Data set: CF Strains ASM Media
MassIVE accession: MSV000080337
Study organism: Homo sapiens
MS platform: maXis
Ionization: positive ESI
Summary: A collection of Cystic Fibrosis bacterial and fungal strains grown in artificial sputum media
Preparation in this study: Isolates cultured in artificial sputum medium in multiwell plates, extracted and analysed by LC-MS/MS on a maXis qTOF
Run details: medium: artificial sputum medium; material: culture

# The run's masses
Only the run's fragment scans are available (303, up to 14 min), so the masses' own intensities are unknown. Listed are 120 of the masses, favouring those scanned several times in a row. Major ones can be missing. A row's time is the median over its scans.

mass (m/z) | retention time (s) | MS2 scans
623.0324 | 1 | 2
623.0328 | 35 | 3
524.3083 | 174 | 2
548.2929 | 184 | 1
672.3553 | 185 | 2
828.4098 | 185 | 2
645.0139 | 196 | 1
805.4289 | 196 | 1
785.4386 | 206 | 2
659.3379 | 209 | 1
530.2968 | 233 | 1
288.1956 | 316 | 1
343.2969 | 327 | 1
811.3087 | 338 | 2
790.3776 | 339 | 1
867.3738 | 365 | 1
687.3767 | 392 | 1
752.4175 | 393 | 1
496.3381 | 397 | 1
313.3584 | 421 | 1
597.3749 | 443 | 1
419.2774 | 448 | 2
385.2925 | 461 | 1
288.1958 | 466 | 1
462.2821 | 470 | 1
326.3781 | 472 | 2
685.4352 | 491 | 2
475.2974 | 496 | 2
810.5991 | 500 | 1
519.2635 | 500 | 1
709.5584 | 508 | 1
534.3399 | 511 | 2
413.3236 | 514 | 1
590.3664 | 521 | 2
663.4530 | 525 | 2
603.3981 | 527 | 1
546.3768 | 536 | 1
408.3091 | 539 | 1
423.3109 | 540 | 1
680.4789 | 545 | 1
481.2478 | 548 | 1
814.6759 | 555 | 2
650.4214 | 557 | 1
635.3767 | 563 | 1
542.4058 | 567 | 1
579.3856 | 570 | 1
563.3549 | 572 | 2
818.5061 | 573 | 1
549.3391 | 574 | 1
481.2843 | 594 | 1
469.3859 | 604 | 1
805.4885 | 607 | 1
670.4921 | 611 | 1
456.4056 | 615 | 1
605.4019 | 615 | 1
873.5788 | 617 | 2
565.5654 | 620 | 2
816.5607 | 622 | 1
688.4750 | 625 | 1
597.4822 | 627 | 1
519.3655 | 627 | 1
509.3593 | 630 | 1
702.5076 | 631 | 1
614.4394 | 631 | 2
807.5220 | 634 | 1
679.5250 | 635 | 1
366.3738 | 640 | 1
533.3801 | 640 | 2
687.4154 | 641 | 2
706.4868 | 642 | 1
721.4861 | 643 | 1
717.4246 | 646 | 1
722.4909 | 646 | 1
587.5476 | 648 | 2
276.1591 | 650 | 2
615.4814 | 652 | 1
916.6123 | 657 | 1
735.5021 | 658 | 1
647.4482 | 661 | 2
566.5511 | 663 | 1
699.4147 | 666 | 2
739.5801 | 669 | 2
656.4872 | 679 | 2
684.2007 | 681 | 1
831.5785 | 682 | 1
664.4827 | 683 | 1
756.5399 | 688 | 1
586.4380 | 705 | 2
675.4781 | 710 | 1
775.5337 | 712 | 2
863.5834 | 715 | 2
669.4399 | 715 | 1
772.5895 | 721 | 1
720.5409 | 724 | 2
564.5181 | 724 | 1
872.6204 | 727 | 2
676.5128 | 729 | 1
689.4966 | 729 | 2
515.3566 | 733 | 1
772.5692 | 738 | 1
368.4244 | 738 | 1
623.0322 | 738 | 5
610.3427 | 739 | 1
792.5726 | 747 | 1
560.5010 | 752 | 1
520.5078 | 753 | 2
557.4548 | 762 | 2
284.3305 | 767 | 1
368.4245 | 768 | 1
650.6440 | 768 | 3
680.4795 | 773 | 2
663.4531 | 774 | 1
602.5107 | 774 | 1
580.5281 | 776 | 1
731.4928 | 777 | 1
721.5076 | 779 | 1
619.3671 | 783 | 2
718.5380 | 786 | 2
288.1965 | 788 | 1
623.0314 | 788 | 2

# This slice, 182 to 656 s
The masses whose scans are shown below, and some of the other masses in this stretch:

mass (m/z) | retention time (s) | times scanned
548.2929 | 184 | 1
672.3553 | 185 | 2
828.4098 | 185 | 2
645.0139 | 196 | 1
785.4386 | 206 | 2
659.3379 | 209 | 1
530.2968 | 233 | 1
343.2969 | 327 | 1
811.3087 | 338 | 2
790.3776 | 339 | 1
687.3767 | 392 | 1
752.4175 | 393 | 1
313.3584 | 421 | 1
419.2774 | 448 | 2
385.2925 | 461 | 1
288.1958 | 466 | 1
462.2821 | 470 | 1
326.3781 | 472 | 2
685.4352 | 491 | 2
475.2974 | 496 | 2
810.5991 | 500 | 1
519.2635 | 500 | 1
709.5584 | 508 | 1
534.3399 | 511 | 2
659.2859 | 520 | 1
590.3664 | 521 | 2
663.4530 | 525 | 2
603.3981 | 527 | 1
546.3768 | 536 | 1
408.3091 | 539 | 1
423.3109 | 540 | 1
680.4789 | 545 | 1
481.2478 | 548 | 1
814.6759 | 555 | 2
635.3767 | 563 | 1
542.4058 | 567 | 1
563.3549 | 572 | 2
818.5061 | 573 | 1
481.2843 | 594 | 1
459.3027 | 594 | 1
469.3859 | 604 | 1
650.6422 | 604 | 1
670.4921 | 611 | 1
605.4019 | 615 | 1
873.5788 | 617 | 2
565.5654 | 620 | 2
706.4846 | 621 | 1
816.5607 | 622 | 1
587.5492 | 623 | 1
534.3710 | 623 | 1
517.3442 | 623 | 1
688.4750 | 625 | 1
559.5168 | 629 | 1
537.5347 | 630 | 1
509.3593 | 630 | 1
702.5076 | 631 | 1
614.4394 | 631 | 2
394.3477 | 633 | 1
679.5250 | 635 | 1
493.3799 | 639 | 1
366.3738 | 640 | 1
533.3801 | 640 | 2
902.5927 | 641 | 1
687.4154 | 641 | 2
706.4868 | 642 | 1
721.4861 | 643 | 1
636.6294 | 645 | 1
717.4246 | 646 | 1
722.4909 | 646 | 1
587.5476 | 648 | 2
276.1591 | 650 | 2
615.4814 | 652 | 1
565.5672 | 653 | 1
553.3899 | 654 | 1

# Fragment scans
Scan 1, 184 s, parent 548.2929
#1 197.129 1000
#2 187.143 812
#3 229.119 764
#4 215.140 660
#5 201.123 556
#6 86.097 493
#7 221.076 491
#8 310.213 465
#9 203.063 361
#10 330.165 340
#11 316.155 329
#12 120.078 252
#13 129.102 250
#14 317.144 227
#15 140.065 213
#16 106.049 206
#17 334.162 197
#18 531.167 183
Tentative composition C23H42N5O10+.
Fragment ions:
m/z 334.162 C13H24N3O7+
m/z 310.213 C16H28N3O3+
m/z 229.119 C10H17N2O4+
m/z 221.076 C7H13N2O6+
m/z 215.140 C10H19N2O3+
m/z 201.123 C9H17N2O3+
m/z 197.129 C10H17N2O2+
m/z 187.143 C9H19N2O2+
m/z 129.102 C6H13N2O+
m/z 86.097 C5H12N+
Chance of each structure for C23H41N5O10 [M+H]+:
CCC(C)C(N)C(=O)NC(CC(=O)O)C(=O)NC(CC(C)C)C(=O)NC(C(=O)NC(CO)C(=O)O)C(C)O, p=0.15
not listed, p=0.85

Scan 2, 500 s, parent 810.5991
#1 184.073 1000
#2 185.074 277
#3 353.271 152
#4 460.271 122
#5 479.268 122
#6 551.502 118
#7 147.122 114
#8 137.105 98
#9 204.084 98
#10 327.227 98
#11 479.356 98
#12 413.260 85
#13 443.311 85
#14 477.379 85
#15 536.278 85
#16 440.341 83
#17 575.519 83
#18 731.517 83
Fragments are those of a phosphatidylcholine. Mass fits PC 38:4, C46H84NO8P, as [M+H]+. Sum composition; the individual chains are not resolved.
Fragment ions:
m/z 551.502 C35H67O4+
m/z 327.227 C15H36O5P+
m/z 184.073 C5H15NO4P+

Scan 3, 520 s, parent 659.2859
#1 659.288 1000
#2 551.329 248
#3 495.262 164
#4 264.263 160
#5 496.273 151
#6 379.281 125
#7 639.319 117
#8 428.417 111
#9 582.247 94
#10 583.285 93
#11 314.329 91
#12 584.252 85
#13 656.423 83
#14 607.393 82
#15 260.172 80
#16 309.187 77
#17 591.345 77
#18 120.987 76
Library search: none. No confident formula. Losses from the precursor: C2H5NO2 to 584.252.

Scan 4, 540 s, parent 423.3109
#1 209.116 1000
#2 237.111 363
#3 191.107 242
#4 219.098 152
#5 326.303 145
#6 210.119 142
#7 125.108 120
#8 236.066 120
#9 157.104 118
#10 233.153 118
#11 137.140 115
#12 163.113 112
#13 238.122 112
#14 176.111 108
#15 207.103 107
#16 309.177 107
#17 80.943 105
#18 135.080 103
Tentative composition C25H43O5+.
Fragment ions:
m/z 237.111 C13H17O4+ (loss of C12H26O)
m/z 233.153 C15H21O2+ (loss of C10H22O3)
m/z 209.116 C12H17O3+
m/z 207.103 C12H15O3+
m/z 191.107 C12H15O2+
m/z 163.113 C11H15O+
m/z 135.080 C9H11O+

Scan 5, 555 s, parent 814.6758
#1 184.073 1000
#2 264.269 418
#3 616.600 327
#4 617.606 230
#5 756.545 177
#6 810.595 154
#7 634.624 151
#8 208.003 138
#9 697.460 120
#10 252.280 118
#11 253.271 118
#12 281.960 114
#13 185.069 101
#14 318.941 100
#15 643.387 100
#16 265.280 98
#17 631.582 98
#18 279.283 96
Tentative composition C47H93NO7P+. Another ion of the same compound would help confirm this.
Fragment ions:
m/z 634.624 C45H80N+
m/z 617.606 C45H77+
m/z 264.269 C18H34N+
m/z 184.073 C5H15NO4P+

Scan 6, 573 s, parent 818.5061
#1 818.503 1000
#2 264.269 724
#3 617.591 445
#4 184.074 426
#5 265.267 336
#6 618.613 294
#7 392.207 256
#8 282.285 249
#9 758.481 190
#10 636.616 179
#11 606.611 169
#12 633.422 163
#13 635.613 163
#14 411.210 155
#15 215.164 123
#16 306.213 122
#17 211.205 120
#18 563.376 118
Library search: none. No confident formula. Losses from the precursor: C2H4O2 to 758.481.

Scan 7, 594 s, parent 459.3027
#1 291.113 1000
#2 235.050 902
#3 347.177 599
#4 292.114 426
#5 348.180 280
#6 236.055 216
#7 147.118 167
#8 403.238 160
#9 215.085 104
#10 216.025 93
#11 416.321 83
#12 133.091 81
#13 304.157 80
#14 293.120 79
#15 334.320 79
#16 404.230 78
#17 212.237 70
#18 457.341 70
Composition C28H44O3P+; not identified further. Another ion of the same compound would help confirm this.
Fragment ions:
m/z 403.238 C24H36O3P+ (loss of C4H8)
m/z 347.177 C20H28O3P+ (loss of C8H16)
m/z 291.113 C16H20O3P+ (loss of C12H24)
m/z 235.050 C12H12O3P+
m/z 147.118 C11H15+

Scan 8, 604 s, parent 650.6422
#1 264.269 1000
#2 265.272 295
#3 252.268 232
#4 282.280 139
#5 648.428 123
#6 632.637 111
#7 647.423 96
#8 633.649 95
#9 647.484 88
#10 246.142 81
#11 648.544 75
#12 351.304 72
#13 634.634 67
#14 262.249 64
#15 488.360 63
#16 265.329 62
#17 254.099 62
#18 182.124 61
Fragments are those of a ceramide. Mass fits Cer 18:1;O2/24:0, C42H83NO3, as [M+H]+.
Fragment ions:
m/z 632.637 C42H82NO2+ (loss of H2O)
m/z 282.280 C18H36NO+
m/z 264.269 C18H34N+
m/z 252.268 C17H34N+

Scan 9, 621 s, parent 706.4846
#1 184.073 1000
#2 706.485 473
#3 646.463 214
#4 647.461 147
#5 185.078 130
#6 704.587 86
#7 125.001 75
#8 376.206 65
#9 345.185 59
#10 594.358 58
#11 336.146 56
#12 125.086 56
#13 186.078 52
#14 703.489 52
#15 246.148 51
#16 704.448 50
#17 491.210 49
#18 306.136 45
Level 3: PC O-32:7 | C40H68NO7P | [M+H]+.
Fragment ions:
m/z 706.485 C40H69NO7P+ precursor
m/z 646.463 C38H65NO5P+ (loss of C2H4O2)
m/z 594.358 C32H53NO7P+ (loss of C8H16)
m/z 246.148 C15H20NO2+
m/z 184.073 C5H15NO4P+
m/z 125.001 C2H6O4P+

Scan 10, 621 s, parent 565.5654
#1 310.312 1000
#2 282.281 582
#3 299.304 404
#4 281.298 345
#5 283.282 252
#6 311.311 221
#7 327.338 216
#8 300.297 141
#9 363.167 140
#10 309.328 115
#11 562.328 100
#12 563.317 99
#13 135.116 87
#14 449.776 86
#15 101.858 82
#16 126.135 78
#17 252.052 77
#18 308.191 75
Tentatively N-[2-(hexadecanoylamino)ethyl]octadecanamide, CCCCCCCCCCCCCCCCCC(=O)NCCNC(=O)CCCCCCCCCCCCCCC or a related isomer (C36H72N2O2, [M+H]+).
Fragment ions:
m/z 327.338 C20H43N2O+
m/z 310.312 C20H40NO+
m/z 309.328 C20H41N2+
m/z 299.304 C18H39N2O+
m/z 282.281 C18H36NO+
m/z 281.298 C18H37N2+
m/z 135.116 C10H15+

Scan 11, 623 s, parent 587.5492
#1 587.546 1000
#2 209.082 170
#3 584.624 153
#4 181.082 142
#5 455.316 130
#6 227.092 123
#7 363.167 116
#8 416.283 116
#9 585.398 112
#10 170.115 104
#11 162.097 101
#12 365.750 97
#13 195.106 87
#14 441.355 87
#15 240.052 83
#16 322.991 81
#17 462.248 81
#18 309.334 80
Appears at about the same time as scan 10, and together they fit one molecule, C36H72N2O2, as [M+H]+ there and [M+Na]+ here. That would make the ion C36H72N2NaO2+.

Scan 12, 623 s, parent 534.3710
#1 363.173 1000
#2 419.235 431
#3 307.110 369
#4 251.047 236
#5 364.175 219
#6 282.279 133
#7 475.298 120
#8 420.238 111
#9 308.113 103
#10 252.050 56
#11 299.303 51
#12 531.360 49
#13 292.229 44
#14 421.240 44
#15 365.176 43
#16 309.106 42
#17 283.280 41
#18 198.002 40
C31H53NO4P+; most likely C31H49O4P as [M+NH4]+. No structure assigned.
Fragment ions:
m/z 475.298 C28H44O4P+ (loss of C3H9N)
m/z 419.235 C24H36O4P+ (loss of C7H17N)
m/z 363.173 C20H28O4P+ (loss of C11H25N)
m/z 307.110 C16H20O4P+
m/z 282.279 C18H36NO+
m/z 251.047 C12H12O4P+
Chance of each structure for C31H49O4P [M+NH4]+:
CC(C)OP(=O)(Oc1ccc(C(C)(C)C)cc1C(C)(C)C)Oc1ccc(C(C)(C)C)cc1C(C)(C)C (in silico), p=0.09
CCCOP(=O)(Oc1ccc(C(C)(C)C)cc1C(C)(C)C)Oc1ccc(C(C)(C)C)cc1C(C)(C)C (in silico), p=0.07
not listed, p=0.84

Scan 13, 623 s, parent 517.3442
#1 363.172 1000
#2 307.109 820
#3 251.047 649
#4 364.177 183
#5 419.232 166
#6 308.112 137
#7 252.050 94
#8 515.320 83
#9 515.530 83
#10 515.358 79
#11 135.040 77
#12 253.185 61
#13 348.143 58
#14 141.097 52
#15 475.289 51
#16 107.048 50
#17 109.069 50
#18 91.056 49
Elutes with scan 12, and the two masses fit one molecule, C31H49O4P, as [M+NH4]+ there and [M+H]+ here. So this ion is probably C31H50O4P+.
Fragment ions:
m/z 419.232 C24H36O4P+ (loss of C7H14)
m/z 363.172 C20H28O4P+ (loss of C11H22)
m/z 307.109 C16H20O4P+
m/z 251.047 C12H12O4P+
m/z 107.048 C7H7O+
Chance of each structure for C31H49O4P [M+H]+:
CC(C)OP(=O)(Oc1ccc(C(C)(C)C)cc1C(C)(C)C)Oc1ccc(C(C)(C)C)cc1C(C)(C)C (in silico), p=0.14
CCCOP(=O)(Oc1ccc(C(C)(C)C)cc1C(C)(C)C)Oc1ccc(C(C)(C)C)cc1C(C)(C)C (in silico), p=0.06
not listed, p=0.80

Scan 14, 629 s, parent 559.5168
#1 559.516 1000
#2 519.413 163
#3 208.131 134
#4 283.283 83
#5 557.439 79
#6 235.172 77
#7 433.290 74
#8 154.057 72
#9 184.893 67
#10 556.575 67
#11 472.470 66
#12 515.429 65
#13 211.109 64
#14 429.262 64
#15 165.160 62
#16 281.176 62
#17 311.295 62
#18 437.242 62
Tentative composition C34H68N2NaO2+. Another ion of the same compound would help confirm this.

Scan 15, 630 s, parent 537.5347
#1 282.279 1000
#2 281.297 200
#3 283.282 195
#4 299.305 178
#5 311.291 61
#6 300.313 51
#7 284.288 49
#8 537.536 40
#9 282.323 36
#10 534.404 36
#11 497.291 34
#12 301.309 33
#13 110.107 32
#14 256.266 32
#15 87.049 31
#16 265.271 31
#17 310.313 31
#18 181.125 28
Tentatively N-[2-(hexadecanoylamino)ethyl]hexadecanamide, CCCCCCCCCCCCCCCC(=O)NCCNC(=O)CCCCCCCCCCCCCCC or a related isomer (C34H68N2O2, [M+H]+). This scan alone may not settle the call.
Fragment ions:
m/z 537.536 C34H69N2O2+ precursor
m/z 299.305 C18H39N2O+
m/z 282.279 C18H36NO+
m/z 281.297 C18H37N2+

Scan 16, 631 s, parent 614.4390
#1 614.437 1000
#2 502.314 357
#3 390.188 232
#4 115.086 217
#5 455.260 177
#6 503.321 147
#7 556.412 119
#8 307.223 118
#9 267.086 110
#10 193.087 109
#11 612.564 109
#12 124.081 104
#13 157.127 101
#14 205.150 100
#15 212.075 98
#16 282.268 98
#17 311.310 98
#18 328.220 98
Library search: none. No confident formula. By mass alone: 115.086 C5H11N2O+.

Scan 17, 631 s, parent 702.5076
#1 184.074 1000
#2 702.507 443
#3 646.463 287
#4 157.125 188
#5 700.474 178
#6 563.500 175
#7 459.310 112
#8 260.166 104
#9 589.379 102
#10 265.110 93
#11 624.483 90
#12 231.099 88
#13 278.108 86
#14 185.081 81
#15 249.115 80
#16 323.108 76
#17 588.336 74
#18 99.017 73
PC 30:2, C38H72NO8P, [M+H]+; phosphatidylcholine by its class-specific fragments.
Fragment ions:
m/z 702.507 C38H73NO8P+ precursor
m/z 563.500 C36H67O4+ (loss of C2H6NO4P)
m/z 459.310 C21H48O8P+
m/z 260.166 C16H22NO2+
m/z 231.099 C7H20O6P+
m/z 185.081 C9H13O4+
m/z 184.074 C5H15NO4P+

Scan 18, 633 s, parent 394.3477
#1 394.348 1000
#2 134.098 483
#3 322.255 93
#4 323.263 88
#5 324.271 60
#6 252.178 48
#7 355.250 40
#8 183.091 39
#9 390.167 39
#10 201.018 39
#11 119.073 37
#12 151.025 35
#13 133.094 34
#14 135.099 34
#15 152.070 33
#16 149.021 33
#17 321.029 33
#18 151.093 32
Tentatively DODPA, CC(C)(C)CC(C)(C)c1ccc(Nc2ccc(C(C)(C)CC(C)(C)C)cc2)cc1 or a related isomer (C28H43N, [M+H]+). Likely class: Benzene and substituted derivatives.
Fragment ions:
m/z 394.348 C28H44N+ precursor
m/z 324.271 C23H34N+ (loss of C5H10)
m/z 322.255 C23H32N+ (loss of C5H12)
m/z 134.098 C9H12N+
Chance of each structure for C28H43N [M+H]+:
DODPA, CC(C)(C)CC(C)(C)c1ccc(Nc2ccc(C(C)(C)CC(C)(C)C)cc2)cc1, p=0.43
CCC(C)CC(C)(C)c1ccc(Nc2ccc(C(C)(C)CC(C)(C)C)cc2)cc1, p=0.06
not listed, p=0.51

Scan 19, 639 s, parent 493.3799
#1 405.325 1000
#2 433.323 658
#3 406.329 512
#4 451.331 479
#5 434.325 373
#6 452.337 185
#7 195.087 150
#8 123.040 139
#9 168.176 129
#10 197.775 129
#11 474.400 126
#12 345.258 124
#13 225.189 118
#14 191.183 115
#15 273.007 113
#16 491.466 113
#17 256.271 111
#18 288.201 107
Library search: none. No confident formula. Losses from the precursor: C3H6 to 451.331. By mass alone: 168.176 C11H22N+.

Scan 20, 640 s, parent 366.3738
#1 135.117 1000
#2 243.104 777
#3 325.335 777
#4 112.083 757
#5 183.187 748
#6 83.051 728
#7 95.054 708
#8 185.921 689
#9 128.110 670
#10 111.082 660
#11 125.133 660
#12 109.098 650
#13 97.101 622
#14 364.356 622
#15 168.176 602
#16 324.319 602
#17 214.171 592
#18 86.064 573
Tentative composition C24H48NO+. Much of the strong signal is not assigned to this ion.

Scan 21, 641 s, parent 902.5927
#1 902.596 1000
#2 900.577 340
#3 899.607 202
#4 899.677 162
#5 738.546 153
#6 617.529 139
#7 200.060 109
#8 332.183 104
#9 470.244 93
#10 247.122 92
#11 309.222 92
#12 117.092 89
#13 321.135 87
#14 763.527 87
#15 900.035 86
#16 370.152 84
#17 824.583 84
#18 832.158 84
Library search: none. No confident formula. By mass alone: 117.092 C6H13O2+.

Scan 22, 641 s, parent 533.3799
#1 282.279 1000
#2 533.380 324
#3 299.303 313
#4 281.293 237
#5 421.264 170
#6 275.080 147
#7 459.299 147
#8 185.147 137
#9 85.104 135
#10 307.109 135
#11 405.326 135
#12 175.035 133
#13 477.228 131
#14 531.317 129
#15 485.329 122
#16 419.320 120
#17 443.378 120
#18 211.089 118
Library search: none. No confident formula.

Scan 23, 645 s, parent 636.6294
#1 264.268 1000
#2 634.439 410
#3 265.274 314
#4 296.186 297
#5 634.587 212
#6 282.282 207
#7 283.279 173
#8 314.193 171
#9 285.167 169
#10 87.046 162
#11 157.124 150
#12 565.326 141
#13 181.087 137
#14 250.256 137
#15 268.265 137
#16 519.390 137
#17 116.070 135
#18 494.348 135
Level 3: Cer 18:1;O2/23:0 | C41H81NO3 | [M+H]+.
Fragment ions:
m/z 282.282 C18H36NO+
m/z 268.265 C17H34NO+
m/z 264.268 C18H34N+
m/z 116.070 C5H10NO2+

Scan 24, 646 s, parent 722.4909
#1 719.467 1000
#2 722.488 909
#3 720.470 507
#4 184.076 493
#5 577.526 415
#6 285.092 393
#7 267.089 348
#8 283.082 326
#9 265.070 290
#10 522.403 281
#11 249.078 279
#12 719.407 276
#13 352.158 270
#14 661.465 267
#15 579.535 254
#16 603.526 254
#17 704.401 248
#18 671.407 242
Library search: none. No confident formula.

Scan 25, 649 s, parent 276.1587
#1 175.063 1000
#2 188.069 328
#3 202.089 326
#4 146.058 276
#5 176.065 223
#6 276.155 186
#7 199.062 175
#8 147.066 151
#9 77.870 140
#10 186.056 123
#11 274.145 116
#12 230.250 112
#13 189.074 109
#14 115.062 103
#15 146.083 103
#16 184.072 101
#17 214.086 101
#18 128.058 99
C16H22NO3+; most likely C16H21NO3 as [M+H]+. No structure assigned.

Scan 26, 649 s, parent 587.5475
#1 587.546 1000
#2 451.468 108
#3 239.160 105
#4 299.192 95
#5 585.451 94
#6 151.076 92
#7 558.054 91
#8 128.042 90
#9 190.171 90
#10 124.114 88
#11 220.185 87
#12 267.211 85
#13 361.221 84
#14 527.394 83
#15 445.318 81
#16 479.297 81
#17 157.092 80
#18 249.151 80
Tentative composition C36H72N2NaO2+. Another ion of the same compound would help confirm this.

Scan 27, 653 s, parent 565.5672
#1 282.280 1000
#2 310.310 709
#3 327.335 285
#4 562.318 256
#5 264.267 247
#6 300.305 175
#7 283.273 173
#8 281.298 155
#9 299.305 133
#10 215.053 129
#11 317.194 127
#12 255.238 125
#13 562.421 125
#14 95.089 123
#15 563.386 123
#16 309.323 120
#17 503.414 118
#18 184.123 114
Tentative composition C36H73N2O2+.

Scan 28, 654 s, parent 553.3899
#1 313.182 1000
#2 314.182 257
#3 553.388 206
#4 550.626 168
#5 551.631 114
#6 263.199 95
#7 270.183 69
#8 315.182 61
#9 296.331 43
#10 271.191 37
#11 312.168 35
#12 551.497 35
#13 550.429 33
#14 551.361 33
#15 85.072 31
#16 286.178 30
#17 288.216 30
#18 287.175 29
Tentative composition C30H58NaO5S+.
Chance of each structure for C30H58O5S [M+Na]+:
Didodecyl 3,3'-sulphinylbispropionate, CCCCCCCCCCCCOC(=O)CC[S+]([O-])CCC(=O)OCCCCCCCCCCCC, p=0.48
not listed, p=0.52

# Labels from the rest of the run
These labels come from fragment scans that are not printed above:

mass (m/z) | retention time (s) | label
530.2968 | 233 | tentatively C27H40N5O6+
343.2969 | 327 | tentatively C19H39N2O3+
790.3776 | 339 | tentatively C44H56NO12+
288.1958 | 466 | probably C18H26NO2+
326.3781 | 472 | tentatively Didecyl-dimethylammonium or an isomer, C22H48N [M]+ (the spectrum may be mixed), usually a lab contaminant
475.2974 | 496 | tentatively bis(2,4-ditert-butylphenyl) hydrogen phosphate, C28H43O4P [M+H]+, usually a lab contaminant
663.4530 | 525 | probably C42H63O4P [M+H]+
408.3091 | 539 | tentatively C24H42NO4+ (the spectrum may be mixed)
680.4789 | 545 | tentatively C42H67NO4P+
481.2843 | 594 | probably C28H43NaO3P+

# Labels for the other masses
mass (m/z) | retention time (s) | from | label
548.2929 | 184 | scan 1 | tentatively C23H42N5O10+
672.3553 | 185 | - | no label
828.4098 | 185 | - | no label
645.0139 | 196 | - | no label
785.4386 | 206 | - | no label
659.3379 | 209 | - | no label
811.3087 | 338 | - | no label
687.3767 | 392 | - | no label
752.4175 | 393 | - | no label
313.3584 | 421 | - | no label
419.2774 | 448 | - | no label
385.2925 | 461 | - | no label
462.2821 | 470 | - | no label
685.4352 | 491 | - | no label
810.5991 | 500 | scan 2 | PC 38:4, C46H84NO8P [M+H]+
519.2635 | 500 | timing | probably [M+2Na-H]+ of the molecule that gives 475.2974 (C28H43O4P), usually a lab contaminant
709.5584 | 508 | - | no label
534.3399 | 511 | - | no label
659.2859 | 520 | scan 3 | no label
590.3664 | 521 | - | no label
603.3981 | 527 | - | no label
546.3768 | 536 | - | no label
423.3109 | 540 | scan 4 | tentatively C25H43O5+
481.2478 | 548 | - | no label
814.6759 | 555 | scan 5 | tentatively C47H93NO7P+
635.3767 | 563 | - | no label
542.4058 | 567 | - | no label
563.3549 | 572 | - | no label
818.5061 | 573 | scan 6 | no label
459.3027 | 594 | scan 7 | probably C28H44O3P+
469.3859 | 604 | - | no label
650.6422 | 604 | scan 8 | Cer 18:1;O2/24:0, C42H83NO3 [M+H]+
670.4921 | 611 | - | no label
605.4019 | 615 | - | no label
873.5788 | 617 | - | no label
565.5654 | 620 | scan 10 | tentatively N-[2-(hexadecanoylamino)ethyl]octadecanamide or an isomer, C36H72N2O2 [M+H]+, usually a lab contaminant
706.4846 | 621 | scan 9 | PC O-32:7, C40H68NO7P [M+H]+
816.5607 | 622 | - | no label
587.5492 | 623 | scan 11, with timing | probably [M+Na]+ of the molecule that gives 565.5654 (tentatively N-[2-(hexadecanoylamino)ethyl]octadecanamide or an isomer), usually a lab contaminant
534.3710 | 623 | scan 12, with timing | probably [M+NH4]+ of the molecule that gives 517.3442 (C31H49O4P)
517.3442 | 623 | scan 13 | probably C31H49O4P [M+H]+
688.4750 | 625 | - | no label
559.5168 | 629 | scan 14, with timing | probably [M+Na]+ of the molecule that gives 537.5347 (tentatively N-[2-(hexadecanoylamino)ethyl]hexadecanamide or an isomer), usually a lab contaminant
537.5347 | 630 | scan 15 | tentatively N-[2-(hexadecanoylamino)ethyl]hexadecanamide or an isomer, C34H68N2O2 [M+H]+, usually a lab contaminant
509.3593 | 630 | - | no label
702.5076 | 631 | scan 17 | PC 30:2, C38H72NO8P [M+H]+
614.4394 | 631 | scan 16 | no label
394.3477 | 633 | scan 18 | tentatively DODPA or an isomer, C28H43N [M+H]+, usually a lab contaminant
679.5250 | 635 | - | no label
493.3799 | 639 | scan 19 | no label
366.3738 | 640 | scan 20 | tentatively C24H48NO+ (the spectrum may be mixed)
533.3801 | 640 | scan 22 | no label
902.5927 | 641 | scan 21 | no label
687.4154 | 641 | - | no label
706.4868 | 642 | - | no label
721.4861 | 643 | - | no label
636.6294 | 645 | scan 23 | Cer 18:1;O2/23:0, C41H81NO3 [M+H]+
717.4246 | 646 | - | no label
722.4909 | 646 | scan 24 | no label
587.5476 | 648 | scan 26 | tentatively C36H72N2NaO2+
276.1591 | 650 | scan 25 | probably C16H21NO3 [M+H]+
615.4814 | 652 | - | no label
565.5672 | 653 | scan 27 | tentatively C36H73N2O2+
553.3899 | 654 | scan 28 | tentatively C30H58NaO5S+

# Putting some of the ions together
- At 496 s, 2 masses probably come from one molecule, tentatively bis(2,4-ditert-butylphenyl) hydrogen phosphate (C28H43O4P), usually a lab contaminant: 475.2974 [M+H]+ and 519.2635 [M+2Na-H]+.
- At 620 s, 2 masses probably come from one molecule, tentatively N-[2-(hexadecanoylamino)ethyl]octadecanamide or an isomer (C36H72N2O2), usually a lab contaminant: 565.5654 [M+H]+ and 587.5492 [M+Na]+.
- At 623 s, 2 masses probably come from one molecule, C31H49O4P: 517.3442 [M+H]+ and 534.3710 [M+NH4]+.
- At 630 s, 2 masses probably come from one molecule, tentatively N-[2-(hexadecanoylamino)ethyl]hexadecanamide or an isomer (C34H68N2O2), usually a lab contaminant: 537.5347 [M+H]+ and 559.5168 [M+Na]+.